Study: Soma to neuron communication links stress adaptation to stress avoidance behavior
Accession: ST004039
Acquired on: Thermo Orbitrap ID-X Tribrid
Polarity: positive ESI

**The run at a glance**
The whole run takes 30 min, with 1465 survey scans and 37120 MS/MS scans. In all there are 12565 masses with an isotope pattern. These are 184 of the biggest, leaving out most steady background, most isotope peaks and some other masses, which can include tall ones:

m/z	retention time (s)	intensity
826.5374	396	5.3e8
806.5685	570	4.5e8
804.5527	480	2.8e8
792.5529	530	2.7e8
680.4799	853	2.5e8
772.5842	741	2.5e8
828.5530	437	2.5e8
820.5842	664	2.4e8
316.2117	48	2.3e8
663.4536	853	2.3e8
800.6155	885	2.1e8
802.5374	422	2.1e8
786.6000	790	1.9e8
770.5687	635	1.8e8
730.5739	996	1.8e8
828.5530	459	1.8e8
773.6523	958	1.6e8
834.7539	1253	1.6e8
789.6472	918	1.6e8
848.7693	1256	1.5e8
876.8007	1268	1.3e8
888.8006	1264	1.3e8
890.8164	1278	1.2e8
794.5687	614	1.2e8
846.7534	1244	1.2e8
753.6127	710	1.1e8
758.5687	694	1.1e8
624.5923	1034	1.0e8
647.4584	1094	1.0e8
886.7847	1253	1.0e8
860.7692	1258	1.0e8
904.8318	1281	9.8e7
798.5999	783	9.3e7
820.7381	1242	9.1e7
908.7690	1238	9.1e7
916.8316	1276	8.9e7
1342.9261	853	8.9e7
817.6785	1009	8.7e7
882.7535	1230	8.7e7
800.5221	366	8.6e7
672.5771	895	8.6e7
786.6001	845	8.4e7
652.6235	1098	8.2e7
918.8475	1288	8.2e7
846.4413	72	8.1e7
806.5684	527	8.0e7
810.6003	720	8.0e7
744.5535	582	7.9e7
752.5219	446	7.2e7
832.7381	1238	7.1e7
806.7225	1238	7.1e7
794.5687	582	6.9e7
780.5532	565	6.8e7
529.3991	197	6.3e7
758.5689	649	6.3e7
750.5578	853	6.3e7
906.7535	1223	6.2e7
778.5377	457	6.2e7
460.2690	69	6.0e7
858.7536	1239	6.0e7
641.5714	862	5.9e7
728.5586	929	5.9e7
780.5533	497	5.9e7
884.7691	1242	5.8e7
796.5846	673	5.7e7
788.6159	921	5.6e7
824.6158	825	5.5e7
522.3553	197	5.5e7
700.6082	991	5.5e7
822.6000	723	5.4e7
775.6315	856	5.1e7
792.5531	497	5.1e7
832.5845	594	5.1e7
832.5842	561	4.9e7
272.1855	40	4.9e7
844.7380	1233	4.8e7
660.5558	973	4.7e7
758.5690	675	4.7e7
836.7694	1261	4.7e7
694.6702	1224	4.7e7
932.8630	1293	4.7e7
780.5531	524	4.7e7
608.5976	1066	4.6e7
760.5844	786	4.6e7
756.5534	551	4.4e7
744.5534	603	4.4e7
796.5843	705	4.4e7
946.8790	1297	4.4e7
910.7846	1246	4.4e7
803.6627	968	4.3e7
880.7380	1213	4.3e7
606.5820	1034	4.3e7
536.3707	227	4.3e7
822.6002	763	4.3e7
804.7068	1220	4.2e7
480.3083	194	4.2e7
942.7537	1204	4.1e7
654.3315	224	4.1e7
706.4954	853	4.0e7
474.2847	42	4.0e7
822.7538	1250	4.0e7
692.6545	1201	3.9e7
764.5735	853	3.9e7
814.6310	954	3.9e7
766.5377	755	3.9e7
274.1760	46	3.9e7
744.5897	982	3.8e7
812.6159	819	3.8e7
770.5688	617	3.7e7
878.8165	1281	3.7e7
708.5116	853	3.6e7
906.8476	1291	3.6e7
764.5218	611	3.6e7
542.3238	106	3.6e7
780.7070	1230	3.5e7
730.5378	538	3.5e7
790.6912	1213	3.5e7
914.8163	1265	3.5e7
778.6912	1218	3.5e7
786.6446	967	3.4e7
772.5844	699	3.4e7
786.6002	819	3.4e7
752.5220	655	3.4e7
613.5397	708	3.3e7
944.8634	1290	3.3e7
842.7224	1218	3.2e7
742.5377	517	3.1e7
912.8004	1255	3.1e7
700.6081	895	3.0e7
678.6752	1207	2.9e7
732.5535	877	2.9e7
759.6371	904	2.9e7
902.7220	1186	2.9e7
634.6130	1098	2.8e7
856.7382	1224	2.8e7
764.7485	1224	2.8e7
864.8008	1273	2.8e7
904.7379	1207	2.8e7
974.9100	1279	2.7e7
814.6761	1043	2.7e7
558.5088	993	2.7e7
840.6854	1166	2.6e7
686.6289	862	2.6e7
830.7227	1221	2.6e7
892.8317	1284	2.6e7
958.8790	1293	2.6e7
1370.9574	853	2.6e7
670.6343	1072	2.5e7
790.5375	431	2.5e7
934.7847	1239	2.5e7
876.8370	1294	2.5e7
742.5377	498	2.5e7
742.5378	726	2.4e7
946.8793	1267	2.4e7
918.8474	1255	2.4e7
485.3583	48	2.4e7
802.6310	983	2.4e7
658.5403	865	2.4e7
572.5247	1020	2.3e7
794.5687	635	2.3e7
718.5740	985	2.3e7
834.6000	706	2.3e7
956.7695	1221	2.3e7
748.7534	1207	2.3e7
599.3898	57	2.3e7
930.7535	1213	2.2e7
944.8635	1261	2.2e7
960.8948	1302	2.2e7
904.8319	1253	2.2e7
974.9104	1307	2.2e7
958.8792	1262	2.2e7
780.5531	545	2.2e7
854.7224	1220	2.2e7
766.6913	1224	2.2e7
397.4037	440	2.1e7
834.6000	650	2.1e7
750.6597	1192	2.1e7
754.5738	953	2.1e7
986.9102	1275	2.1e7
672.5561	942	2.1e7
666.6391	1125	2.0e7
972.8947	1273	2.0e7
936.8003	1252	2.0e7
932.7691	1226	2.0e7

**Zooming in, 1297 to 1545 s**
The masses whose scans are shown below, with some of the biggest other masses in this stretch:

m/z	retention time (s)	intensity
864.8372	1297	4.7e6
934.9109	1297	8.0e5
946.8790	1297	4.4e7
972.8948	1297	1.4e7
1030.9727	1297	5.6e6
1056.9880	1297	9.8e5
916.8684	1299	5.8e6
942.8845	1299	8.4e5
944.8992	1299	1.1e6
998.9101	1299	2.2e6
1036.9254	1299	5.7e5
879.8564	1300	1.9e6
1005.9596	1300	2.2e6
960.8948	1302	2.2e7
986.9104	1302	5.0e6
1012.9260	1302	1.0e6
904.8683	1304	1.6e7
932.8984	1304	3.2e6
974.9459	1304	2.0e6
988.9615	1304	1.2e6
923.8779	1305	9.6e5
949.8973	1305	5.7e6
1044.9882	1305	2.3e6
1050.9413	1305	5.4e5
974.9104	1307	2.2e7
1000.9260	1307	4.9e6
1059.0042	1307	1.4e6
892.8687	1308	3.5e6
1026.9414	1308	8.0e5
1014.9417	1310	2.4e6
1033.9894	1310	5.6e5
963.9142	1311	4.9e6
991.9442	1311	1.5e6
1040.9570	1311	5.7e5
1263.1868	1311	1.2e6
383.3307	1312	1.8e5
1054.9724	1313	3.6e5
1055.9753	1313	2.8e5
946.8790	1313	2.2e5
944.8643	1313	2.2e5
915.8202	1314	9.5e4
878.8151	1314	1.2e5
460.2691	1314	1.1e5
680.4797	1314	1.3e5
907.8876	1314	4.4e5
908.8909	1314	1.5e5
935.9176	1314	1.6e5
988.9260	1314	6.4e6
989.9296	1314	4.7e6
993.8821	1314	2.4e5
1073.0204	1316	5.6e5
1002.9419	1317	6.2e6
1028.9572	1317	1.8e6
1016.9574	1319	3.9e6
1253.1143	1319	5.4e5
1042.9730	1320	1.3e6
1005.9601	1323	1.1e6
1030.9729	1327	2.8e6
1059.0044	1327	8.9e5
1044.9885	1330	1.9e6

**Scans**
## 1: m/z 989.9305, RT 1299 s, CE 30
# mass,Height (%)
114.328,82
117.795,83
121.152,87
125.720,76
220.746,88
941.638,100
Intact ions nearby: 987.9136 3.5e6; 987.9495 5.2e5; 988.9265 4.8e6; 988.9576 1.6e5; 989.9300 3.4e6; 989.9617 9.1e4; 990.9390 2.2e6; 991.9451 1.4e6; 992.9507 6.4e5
Composition C63H122NO6+; not identified further. The selected precursor is its M+1 isotope peak.

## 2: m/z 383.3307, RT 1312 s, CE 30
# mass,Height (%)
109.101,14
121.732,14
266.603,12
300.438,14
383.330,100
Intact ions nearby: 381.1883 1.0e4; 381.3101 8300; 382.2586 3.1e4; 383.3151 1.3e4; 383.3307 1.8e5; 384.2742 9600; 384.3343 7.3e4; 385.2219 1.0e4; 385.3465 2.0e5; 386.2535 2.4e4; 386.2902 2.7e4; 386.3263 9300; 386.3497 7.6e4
Ion formula probably C27H43O+. This scan alone may not settle the call.

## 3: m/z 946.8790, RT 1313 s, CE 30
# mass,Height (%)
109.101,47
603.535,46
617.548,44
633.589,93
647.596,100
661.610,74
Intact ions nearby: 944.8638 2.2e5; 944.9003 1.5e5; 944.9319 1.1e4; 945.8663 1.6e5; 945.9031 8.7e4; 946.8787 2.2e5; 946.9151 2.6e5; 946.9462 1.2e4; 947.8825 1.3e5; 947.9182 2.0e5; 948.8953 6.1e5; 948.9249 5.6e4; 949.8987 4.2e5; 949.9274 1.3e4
Ion C60H116NO6+, likely [M+NH4]+ of C60H112O6; structure open. (p = 0.98). Class: Glycerolipids.
Peak formulas, by exact mass: 109.101 C8H13+; 603.535 C39H71O4+; 617.548 C40H73O4+; 647.596 C42H79O4+; 661.610 C43H81O4+

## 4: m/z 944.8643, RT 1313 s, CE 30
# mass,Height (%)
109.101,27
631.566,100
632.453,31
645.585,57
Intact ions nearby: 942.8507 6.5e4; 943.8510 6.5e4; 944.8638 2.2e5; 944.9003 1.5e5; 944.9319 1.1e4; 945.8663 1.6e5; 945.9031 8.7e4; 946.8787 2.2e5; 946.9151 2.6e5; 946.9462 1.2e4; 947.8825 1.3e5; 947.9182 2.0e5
Ion C60H114NO6+, likely [M+NH4]+ of C60H110O6; structure open. (p = 0.92).
Peak formulas, by exact mass: 109.101 C8H13+; 631.566 C41H75O4+

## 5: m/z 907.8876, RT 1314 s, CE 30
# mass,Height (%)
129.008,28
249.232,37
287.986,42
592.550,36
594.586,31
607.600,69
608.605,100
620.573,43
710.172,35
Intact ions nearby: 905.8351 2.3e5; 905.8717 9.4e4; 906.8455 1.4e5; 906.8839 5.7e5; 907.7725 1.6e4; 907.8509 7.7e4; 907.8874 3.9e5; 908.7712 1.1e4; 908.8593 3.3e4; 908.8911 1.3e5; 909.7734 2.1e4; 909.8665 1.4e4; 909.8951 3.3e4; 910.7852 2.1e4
Ion formula probably C58H116NO5+. The selected precursor is its M+1 isotope peak.

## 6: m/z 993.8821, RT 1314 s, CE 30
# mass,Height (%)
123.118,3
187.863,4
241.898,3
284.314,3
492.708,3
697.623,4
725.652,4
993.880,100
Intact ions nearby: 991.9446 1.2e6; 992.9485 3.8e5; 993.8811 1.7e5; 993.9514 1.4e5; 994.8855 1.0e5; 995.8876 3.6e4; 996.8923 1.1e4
Composition C63H118NaO6+; not identified further. This ion alone may not settle the call.

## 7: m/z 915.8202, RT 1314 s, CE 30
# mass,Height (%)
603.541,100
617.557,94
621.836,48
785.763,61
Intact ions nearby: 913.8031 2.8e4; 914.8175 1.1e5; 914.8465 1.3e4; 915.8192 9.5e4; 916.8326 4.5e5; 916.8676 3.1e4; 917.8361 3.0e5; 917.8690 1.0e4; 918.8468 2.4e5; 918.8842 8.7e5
Composition C58H108NO6+; not identified further. The selected precursor is its M+1 isotope peak. (p = 0.93)

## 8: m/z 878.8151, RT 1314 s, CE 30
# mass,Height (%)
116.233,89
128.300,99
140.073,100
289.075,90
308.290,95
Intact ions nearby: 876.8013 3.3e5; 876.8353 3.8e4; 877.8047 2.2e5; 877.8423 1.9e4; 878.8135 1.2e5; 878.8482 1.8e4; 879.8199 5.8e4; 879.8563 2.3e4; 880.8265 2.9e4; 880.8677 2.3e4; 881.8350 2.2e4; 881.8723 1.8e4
Composition C55H108NO6+; not identified further. This scan alone may not settle the call. Some main peaks are unassigned, so the spectrum may be mixed.

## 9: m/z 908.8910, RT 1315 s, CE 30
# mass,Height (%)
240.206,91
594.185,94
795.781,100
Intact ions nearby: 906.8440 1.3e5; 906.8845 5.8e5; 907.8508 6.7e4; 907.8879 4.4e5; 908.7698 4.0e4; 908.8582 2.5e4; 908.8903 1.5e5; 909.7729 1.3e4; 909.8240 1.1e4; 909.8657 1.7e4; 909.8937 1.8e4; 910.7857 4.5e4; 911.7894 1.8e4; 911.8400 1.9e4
Ion formula probably C58H116NO5+. The selected precursor is its M+2 isotope peak.

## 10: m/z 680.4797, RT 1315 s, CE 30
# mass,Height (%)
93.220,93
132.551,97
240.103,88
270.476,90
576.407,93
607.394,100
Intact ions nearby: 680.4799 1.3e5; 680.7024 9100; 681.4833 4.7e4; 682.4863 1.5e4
Ion formula probably C42H67NO4P+. This scan alone may not settle the call.

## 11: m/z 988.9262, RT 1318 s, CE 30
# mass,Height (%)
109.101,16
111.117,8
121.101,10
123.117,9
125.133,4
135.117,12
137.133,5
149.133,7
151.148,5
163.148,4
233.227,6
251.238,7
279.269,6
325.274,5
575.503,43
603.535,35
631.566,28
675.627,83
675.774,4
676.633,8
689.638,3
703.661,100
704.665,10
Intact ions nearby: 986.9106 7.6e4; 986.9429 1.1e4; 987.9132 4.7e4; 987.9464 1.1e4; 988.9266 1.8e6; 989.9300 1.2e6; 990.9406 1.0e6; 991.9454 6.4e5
Lipid: TG 60:2 (C63H118O6, [M+NH4]+).
Peak formulas, by exact mass: 109.101 C8H13+; 111.117 C8H15+; 121.101 C9H13+; 123.117 C9H15+; 135.117 C10H15+; 137.133 C10H17+; 149.133 C11H17+; 151.148 C11H19+; 163.148 C12H19+; 233.227 C17H29+; 575.503 C37H67O4+; 603.535 C39H71O4+; 631.566 C41H75O4+; 675.627 C44H83O4+; 675.774 C48H99+

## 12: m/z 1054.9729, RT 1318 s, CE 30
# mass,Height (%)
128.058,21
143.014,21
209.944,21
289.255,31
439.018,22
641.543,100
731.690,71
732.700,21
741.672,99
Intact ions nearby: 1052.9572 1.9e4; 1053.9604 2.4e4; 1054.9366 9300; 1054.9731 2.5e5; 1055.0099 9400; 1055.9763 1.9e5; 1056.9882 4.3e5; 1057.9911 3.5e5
Ion formula probably C68H128NO6+. This scan alone may not settle the call.

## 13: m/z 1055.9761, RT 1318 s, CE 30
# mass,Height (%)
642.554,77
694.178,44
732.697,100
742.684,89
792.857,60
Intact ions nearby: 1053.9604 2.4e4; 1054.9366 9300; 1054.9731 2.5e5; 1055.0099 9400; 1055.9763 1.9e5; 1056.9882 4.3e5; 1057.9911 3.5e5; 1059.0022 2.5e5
Ion formula probably C68H128NO6+.

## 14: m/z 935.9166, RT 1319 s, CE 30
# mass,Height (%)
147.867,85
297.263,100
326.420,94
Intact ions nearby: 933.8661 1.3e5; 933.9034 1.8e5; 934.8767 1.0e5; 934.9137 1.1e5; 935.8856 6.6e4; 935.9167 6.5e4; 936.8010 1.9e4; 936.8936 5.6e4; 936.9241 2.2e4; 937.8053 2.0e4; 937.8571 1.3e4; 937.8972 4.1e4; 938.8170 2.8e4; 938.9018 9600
Ion formula probably C60H120NO5+. The selected precursor is its M+1 isotope peak. The spectrum may be mixed.

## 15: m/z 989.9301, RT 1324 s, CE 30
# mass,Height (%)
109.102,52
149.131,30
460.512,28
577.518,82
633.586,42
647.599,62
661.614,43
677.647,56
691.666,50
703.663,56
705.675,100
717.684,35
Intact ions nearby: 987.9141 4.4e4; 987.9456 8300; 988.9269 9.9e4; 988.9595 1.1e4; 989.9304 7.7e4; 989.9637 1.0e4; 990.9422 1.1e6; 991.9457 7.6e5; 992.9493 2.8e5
Ion formula probably C63H122NO6+. The selected precursor is its M+1 isotope peak.

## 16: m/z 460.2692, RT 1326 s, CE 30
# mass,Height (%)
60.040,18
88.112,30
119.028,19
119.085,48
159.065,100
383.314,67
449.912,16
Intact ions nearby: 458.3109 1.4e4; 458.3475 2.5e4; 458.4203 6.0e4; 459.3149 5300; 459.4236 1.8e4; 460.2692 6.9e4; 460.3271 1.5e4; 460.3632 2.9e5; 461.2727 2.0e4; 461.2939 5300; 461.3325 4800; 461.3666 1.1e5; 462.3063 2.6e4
By mass alone: 159.065 C7H11O4+, 119.085 C9H11+, 88.112 C5H14N+. No confident formula. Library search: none. The spectrum may be mixed.

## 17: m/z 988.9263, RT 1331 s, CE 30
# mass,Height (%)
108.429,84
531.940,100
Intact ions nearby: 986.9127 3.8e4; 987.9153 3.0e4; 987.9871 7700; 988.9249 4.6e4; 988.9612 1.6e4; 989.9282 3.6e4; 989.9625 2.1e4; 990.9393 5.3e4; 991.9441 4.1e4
Ion formula probably C63H122NO6+. This scan alone may not settle the call. Some main peaks are unassigned, so the spectrum may be mixed.

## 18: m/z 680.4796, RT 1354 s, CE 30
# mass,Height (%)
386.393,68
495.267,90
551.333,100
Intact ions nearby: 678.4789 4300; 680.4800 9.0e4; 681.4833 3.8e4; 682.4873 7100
Composition C42H67NO4P+; not identified further. This ion alone may not settle the call.

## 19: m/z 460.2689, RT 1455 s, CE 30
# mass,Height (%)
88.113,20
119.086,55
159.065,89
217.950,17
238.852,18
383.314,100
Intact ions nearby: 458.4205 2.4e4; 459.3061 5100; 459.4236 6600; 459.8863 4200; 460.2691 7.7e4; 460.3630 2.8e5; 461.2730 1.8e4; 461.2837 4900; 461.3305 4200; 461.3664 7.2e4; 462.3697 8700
By mass alone: 159.065 C7H11O4+, 119.086 C9H11+. No confident formula. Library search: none. The spectrum may be mixed.

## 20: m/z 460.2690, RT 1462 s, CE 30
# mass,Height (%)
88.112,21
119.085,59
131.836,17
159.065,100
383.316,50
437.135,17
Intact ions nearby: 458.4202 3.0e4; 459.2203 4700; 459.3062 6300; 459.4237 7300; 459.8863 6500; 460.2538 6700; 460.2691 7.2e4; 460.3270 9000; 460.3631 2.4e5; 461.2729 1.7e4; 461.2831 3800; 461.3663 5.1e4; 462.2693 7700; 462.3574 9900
By mass alone: 159.065 C7H11O4+, 119.085 C9H11+. No confident formula. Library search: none. The spectrum may be mixed.

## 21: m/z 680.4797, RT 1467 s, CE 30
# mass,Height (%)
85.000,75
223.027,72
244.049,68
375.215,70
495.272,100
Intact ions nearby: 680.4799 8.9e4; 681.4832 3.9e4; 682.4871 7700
Ion formula probably C42H67NO4P+. This scan alone may not settle the call. Some main peaks are unassigned, so the spectrum may be mixed.

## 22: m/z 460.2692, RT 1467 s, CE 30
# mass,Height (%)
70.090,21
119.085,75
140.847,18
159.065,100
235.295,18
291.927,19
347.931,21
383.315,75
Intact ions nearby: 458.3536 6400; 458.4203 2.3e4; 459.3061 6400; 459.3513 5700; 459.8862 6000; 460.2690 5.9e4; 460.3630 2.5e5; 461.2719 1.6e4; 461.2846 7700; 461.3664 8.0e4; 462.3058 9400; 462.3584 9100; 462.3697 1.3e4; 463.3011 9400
By mass alone: 159.065 C7H11O4+, 119.085 C9H11+. No confident formula. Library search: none. The spectrum may be mixed.

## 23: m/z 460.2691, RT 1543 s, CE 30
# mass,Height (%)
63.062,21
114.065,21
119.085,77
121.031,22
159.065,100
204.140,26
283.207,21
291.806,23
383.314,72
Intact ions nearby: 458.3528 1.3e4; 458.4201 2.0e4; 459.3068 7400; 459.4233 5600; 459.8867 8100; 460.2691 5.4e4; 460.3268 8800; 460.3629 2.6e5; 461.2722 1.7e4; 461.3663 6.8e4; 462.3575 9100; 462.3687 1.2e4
By mass alone: 159.065 C7H11O4+, 119.085 C9H11+. No confident formula. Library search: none. The spectrum may be mixed.

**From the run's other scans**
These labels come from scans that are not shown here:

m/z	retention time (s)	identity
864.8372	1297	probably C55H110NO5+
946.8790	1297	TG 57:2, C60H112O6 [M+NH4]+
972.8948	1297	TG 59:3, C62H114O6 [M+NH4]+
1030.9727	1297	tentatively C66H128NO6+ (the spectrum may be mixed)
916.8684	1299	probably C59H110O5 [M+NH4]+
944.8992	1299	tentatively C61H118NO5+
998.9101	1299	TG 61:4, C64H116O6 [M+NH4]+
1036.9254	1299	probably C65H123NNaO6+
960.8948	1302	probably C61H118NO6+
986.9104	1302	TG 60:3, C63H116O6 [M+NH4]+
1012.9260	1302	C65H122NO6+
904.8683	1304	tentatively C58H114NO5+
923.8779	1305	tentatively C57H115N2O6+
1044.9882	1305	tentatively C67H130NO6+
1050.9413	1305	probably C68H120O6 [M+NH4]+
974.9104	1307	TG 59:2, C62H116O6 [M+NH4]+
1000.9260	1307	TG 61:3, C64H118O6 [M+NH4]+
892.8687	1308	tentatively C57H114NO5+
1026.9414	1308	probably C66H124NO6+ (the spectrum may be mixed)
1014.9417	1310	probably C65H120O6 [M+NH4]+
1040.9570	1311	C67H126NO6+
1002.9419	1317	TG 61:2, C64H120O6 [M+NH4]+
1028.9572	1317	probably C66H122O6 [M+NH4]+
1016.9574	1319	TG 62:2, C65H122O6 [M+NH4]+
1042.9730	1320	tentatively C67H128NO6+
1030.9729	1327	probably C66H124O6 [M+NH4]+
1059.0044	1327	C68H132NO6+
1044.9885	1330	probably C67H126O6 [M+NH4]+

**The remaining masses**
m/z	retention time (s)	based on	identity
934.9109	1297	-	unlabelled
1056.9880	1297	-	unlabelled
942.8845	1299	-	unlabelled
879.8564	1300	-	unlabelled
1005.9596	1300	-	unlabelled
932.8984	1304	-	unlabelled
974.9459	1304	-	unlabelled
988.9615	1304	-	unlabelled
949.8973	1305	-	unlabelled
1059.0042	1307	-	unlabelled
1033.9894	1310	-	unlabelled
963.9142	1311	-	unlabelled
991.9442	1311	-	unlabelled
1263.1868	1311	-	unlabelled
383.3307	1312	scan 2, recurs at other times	tentatively C27H43O+ (perhaps background, or a peak's tail)
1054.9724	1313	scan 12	tentatively C68H128NO6+
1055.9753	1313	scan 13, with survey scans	probably an isotope peak of 1054.9724
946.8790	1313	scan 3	probably C60H112O6 [M+NH4]+
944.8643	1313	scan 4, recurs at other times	probably C60H110O6 [M+NH4]+ (perhaps background, or a peak's tail)
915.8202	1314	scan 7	perhaps an isotope peak of C58H108NO6+
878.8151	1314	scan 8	probably C55H108NO6+ (the spectrum may be mixed)
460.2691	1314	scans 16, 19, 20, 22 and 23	unlabelled
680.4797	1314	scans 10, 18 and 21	tentatively C42H67NO4P+
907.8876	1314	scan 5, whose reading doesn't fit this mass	unlabelled
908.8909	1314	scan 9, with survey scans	probably an isotope peak of 907.8876
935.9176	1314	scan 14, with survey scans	probably an isotope peak of 934.9115
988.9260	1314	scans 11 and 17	TG 60:2, C63H118O6 [M+NH4]+
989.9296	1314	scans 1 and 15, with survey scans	probably an isotope peak of 988.9260
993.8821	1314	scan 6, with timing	probably [M+Na]+ of the molecule that gives 988.9260 (TG 60:2)
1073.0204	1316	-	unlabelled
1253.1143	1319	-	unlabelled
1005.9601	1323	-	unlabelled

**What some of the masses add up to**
- At 1314 s, 2 masses probably come from one molecule, TG 60:2 (C63H118O6): 988.9260 [M+NH4]+ and 993.8821 [M+Na]+.